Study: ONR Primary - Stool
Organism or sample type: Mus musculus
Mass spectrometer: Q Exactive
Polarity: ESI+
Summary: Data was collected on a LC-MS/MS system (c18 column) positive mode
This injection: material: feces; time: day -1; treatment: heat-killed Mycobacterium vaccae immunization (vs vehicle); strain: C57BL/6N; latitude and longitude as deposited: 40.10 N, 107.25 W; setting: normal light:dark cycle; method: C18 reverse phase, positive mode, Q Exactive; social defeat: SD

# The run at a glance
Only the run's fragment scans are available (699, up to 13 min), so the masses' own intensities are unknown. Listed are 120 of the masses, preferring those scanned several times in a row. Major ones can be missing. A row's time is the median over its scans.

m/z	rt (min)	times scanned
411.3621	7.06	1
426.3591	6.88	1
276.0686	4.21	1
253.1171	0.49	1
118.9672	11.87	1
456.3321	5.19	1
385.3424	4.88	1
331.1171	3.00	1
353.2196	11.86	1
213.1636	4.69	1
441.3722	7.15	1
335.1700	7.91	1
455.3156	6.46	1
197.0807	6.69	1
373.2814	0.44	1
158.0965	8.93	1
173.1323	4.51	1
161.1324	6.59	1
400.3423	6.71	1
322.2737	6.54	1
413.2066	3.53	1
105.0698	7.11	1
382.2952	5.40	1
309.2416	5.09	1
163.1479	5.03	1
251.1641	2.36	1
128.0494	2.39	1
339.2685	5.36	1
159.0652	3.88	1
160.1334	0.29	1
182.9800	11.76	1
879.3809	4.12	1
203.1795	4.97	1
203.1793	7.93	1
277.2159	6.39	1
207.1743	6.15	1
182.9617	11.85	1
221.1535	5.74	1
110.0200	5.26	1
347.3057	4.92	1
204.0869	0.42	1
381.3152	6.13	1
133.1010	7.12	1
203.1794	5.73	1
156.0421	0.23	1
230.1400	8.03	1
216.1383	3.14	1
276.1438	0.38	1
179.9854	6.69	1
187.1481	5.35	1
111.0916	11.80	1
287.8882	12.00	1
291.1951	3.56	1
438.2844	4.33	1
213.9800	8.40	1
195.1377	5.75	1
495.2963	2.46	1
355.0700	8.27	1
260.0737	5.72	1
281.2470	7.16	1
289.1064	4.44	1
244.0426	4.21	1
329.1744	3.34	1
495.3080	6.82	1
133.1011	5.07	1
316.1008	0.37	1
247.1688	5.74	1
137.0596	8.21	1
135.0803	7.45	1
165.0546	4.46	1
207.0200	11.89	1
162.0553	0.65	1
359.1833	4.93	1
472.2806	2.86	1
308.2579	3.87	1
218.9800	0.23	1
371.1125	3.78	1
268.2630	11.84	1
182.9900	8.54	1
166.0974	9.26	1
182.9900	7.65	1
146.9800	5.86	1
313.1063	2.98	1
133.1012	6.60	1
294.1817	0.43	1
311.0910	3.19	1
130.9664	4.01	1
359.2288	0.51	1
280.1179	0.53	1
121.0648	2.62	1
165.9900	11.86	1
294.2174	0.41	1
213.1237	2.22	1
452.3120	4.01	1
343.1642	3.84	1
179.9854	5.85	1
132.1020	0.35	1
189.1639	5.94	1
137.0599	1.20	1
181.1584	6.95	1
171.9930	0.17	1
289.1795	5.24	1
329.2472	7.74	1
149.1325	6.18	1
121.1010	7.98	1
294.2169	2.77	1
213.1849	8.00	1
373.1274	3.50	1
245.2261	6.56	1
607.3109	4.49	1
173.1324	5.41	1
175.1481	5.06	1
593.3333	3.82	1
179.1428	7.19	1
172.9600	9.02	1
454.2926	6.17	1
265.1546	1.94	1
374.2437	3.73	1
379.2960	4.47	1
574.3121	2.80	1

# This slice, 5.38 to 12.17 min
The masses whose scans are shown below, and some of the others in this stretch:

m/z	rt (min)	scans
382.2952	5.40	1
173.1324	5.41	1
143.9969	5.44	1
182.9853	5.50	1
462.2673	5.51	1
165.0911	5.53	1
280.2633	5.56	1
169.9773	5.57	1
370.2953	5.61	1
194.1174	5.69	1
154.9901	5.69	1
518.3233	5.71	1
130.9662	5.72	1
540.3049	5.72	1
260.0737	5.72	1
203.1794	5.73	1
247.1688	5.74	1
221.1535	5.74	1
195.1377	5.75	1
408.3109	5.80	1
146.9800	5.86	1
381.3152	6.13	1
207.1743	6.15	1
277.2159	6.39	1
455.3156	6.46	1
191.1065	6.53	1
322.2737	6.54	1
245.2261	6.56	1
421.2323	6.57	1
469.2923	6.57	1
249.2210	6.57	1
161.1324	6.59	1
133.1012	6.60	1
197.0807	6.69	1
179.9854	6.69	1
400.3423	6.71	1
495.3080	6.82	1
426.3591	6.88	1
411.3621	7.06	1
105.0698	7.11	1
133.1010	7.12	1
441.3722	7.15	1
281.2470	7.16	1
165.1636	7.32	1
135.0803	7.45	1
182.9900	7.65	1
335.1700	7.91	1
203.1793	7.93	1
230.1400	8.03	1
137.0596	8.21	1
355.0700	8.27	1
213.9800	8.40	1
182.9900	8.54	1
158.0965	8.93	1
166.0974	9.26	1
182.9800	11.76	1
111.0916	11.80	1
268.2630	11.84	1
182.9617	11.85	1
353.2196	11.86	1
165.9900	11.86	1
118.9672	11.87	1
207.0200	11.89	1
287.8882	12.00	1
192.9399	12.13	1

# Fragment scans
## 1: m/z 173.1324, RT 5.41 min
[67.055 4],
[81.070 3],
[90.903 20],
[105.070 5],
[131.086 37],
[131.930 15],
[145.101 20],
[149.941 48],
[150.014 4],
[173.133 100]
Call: Composition C13H17+; not identified further.

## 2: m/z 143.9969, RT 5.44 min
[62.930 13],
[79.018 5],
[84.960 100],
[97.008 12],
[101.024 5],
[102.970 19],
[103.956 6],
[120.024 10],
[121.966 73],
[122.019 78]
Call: Reads as inorganic or metal-containing ion. A better scan would help confirm this.

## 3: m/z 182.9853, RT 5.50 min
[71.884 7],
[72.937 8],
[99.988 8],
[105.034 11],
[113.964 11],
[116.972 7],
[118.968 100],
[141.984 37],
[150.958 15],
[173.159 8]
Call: Reads as inorganic or metal-containing ion.

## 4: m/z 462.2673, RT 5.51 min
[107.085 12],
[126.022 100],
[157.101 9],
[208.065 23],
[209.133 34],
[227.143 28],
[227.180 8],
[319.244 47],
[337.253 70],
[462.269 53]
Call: Ion formula probably C26H40NO4S+.
Peaks: 462.269 precursor | 337.253 C24H33O+ | 319.244 C24H31+ | 227.180 C17H23+ | 227.143 C16H19O+ | 209.133 C16H17+ | 208.065 C7H14NO4S+ | 157.101 C12H13+ | 126.022 C2H8NO3S+ | 107.085 C8H11+

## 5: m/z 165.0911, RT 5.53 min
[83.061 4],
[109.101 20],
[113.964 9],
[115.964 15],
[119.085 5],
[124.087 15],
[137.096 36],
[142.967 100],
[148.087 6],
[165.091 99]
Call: Composition C10H13O2+; not identified further.

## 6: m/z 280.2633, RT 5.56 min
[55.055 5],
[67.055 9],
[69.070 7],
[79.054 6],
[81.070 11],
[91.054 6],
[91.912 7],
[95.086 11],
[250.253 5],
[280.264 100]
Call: Likely formula C18H33NO ([M+H]+, ion C18H34NO+).
Peaks: 280.264 precursor | 250.253 C17H32N+ (loss of CH2O) | 95.086 C7H11+ | 91.054 C7H7+ | 81.070 C6H9+ | 79.054 C6H7+ | 69.070 C5H9+ | 67.055 C5H7+ | 55.055 C4H7+

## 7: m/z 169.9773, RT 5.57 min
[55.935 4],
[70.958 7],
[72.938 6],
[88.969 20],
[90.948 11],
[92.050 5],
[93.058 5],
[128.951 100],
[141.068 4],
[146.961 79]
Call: Reads as inorganic or metal-containing ion.

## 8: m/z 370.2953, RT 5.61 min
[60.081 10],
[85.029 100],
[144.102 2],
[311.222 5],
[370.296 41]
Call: Likely formula C21H40NO4 ([M]+, ion C21H40NO4+).
Peaks: 370.296 precursor | 311.222 C18H31O4+ (loss of C3H9N) | 85.029 C4H5O2+ | 60.081 C3H10N+

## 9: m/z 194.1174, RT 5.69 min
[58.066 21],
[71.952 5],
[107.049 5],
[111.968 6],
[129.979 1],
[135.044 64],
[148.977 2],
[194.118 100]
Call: [M]+ of C11H16NO2; best candidate, uncertain: (4-carboxyphenyl)methyl-trimethylazanium, C[N+](C)(C)Cc1ccc(C(=O)O)cc1.
Peaks: 194.118 precursor | 135.044 C8H7O2+ (loss of C3H9N) | 107.049 C7H7O+ (loss of C4H9NO) | 58.066 C3H8N+
Chance of each structure for C11H16NO2 [M]+: (4-carboxyphenyl)methyl-trimethylazanium, C[N+](C)(C)Cc1ccc(C(=O)O)cc1 0.58 | (3-carboxyphenyl)methyl-trimethylazanium, C[N+](C)(C)Cc1cccc(C(=O)O)c1 0.06 | none of these 0.36

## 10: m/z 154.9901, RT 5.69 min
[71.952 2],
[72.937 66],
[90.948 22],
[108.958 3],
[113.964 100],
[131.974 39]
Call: Reads as inorganic or metal-containing ion.

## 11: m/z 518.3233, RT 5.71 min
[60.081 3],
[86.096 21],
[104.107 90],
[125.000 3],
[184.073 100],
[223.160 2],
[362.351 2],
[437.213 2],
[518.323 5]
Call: LPC 18:3, C26H48NO7P, [M+H]+; lysophosphatidylcholine by its class-specific fragments.
Peaks: 518.323 precursor | 184.073 C5H15NO4P+ | 104.107 C5H14NO+ | 86.096 C5H12N+

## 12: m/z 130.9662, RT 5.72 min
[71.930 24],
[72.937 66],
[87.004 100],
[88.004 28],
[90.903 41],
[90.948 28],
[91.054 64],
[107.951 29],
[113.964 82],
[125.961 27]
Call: Reads as inorganic or metal-containing ion.

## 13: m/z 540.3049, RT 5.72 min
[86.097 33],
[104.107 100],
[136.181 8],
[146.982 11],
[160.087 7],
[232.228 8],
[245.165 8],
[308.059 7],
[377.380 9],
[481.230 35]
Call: Appears at about the same time as scan 11, and the two masses fit one molecule, C26H48NO7P, as [M+H]+ there and [M+Na]+ here. So this ion is probably C26H48NNaO7P+.
Peaks: 232.228 C13H30NO2+ | 146.982 C2H5NaO4P+ | 104.107 C5H14NO+ | 86.097 C5H12N+

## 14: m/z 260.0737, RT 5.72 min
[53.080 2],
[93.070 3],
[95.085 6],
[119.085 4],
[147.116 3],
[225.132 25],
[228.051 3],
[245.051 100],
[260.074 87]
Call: Ion formula probably C14H14NO2S+.
Peaks: 260.074 precursor | 245.051 C13H11NO2S+•

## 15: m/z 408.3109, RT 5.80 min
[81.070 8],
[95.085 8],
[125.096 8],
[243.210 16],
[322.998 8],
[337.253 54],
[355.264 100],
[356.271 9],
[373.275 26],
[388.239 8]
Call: Tentatively 7alpha-hydroxy-3-oxo-5beta-cholan-24-oate, CC(CCC(=O)O)C1CCC2C3C(O)CC4CC(=O)CCC4(C)C3CCC12C or a related isomer (C24H38O4, [M+NH4]+).
Peaks: 373.275 C24H37O3+ (loss of H2O + NH3) | 355.264 C24H35O2+ (loss of 2 H2O + NH3) | 337.253 C24H33O+ | 243.210 C18H27+ | 125.096 C8H13O+ | 95.085 C7H11+ | 81.070 C6H9+

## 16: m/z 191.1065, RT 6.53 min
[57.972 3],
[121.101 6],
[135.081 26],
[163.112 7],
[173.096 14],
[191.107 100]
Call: Composition C12H15O2+; not identified further.
Peaks: 191.107 precursor | 173.096 C12H13O+ (loss of H2O) | 163.112 C11H15O+ (loss of CO) | 135.081 C9H11O+ (loss of C3H4O) | 121.101 C9H13+ (loss of C3H2O2)

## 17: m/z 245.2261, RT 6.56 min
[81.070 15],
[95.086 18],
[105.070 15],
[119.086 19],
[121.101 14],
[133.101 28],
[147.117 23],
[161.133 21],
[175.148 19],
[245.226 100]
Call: Composition C18H29+; not identified further.
Peaks: 245.226 precursor | 175.148 C13H19+ (loss of C5H10) | 161.133 C12H17+ (loss of C6H12) | 147.117 C11H15+ (loss of C7H14) | 133.101 C10H13+ | 121.101 C9H13+ | 119.086 C9H11+ | 105.070 C8H9+ | 95.086 C7H11+ | 81.070 C6H9+

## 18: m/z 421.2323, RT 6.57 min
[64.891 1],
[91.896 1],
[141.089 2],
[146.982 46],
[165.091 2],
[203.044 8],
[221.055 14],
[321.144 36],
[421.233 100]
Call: Likely formula C18H39O7P ([M+Na]+, ion C18H39NaO7P+).
Peaks: 421.233 precursor | 321.144 C12H27NaO6P+ | 221.055 C6H15NaO5P+ | 203.044 C6H13NaO4P+ | 165.091 C10H13O2+ | 146.982 C2H5NaO4P+ | 141.089 C6H14NaO2+
Chance of each structure for C18H39O7P [M+Na]+: Tri(butoxyethyl)phosphate, CCCCOCCOP(=O)(OCCOCCCC)OCCOCCCC 0.17 | none of these 0.83

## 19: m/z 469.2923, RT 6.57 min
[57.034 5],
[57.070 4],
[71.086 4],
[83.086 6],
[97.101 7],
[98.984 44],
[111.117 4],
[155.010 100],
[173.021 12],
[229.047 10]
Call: [M+H]+ of LPG O-16:1, C22H45O8P.
Peaks: 229.047 C6H14O7P+ | 173.021 C3H10O6P+ | 155.010 C3H8O5P+ | 111.117 C8H15+ | 98.984 H4O4P+ | 97.101 C7H13+ | 83.086 C6H11+ | 71.086 C5H11+ | 57.070 C4H9+ | 57.034 C3H5O+

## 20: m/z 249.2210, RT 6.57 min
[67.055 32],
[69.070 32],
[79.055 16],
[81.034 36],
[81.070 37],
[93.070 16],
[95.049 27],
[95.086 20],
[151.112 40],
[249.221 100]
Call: Composition C17H29O+; not identified further.
Peaks: 249.221 precursor | 151.112 C10H15O+ (loss of C7H14) | 95.086 C7H11+ | 95.049 C6H7O+ | 93.070 C7H9+ | 81.070 C6H9+ | 81.034 C5H5O+ | 79.055 C6H7+ | 69.070 C5H9+ | 67.055 C5H7+

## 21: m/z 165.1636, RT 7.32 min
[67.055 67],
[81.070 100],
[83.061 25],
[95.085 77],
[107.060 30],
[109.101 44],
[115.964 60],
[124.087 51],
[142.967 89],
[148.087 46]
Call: Composition C12H21+; not identified further.

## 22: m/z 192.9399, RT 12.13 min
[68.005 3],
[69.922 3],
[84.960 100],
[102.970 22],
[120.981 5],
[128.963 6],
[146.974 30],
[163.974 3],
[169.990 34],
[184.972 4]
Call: Reads as inorganic or metal-containing ion.

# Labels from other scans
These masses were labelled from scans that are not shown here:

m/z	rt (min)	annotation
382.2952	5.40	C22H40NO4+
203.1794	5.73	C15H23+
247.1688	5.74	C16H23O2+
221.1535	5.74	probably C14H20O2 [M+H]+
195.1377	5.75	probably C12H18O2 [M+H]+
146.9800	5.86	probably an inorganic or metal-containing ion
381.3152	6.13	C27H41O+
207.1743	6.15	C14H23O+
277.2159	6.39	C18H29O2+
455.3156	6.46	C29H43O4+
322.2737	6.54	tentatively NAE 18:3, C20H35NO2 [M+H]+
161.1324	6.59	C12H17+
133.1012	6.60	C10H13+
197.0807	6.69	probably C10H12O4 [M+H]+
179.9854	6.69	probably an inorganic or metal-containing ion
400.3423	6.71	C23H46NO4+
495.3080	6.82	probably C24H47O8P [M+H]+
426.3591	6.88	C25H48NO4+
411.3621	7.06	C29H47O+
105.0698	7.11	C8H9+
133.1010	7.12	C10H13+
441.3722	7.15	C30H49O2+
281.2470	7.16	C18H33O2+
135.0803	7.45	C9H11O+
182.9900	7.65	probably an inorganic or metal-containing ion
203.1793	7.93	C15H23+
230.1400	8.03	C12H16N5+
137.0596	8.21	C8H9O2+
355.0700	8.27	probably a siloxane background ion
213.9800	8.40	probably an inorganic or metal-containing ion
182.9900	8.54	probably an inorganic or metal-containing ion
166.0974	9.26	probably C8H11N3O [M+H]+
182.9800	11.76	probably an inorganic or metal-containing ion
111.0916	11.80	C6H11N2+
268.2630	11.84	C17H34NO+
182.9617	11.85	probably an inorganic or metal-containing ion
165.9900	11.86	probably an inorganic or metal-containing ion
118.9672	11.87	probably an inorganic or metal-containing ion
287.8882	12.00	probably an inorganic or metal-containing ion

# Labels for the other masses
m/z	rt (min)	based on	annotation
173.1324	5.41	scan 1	probably C13H17+
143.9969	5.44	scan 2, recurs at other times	probably an inorganic or metal-containing ion (perhaps background, or a peak's tail)
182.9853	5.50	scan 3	probably an inorganic or metal-containing ion
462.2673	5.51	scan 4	tentatively C26H40NO4S+
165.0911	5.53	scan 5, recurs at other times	probably C10H13O2+ (perhaps background, or a peak's tail)
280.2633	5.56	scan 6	probably C18H33NO [M+H]+
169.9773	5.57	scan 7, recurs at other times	probably an inorganic or metal-containing ion (perhaps background, or a peak's tail)
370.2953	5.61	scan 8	probably C21H40NO4 [M]+
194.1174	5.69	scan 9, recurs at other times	tentatively (4-carboxyphenyl)methyl-trimethylazanium, C11H16NO2 [M]+, usually a lab contaminant (perhaps background, or a peak's tail)
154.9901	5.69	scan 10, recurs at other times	probably an inorganic or metal-containing ion (perhaps background, or a peak's tail)
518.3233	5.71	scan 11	LPC 18:3, C26H48NO7P [M+H]+
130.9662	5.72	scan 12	probably an inorganic or metal-containing ion
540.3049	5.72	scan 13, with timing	probably [M+Na]+ of the molecule that gives 518.3233 (LPC 18:3)
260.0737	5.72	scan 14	tentatively C14H14NO2S+
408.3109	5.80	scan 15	tentatively 7alpha-hydroxy-3-oxo-5beta-cholan-24-oate or an isomer, C24H38O4 [M+NH4]+
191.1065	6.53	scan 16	C12H15O2+
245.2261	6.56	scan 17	C18H29+
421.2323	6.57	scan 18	probably C18H39O7P [M+Na]+
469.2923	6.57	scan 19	LPG O-16:1, C22H45O8P [M+H]+
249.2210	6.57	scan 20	C17H29O+
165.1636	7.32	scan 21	probably C12H21+
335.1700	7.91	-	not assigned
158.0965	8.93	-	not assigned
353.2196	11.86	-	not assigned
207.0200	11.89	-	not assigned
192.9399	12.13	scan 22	probably an inorganic or metal-containing ion

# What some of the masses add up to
- At 5.71 min, 2 masses probably come from one molecule, LPC 18:3 (C26H48NO7P): 518.3233 [M+H]+ and 540.3049 [M+Na]+.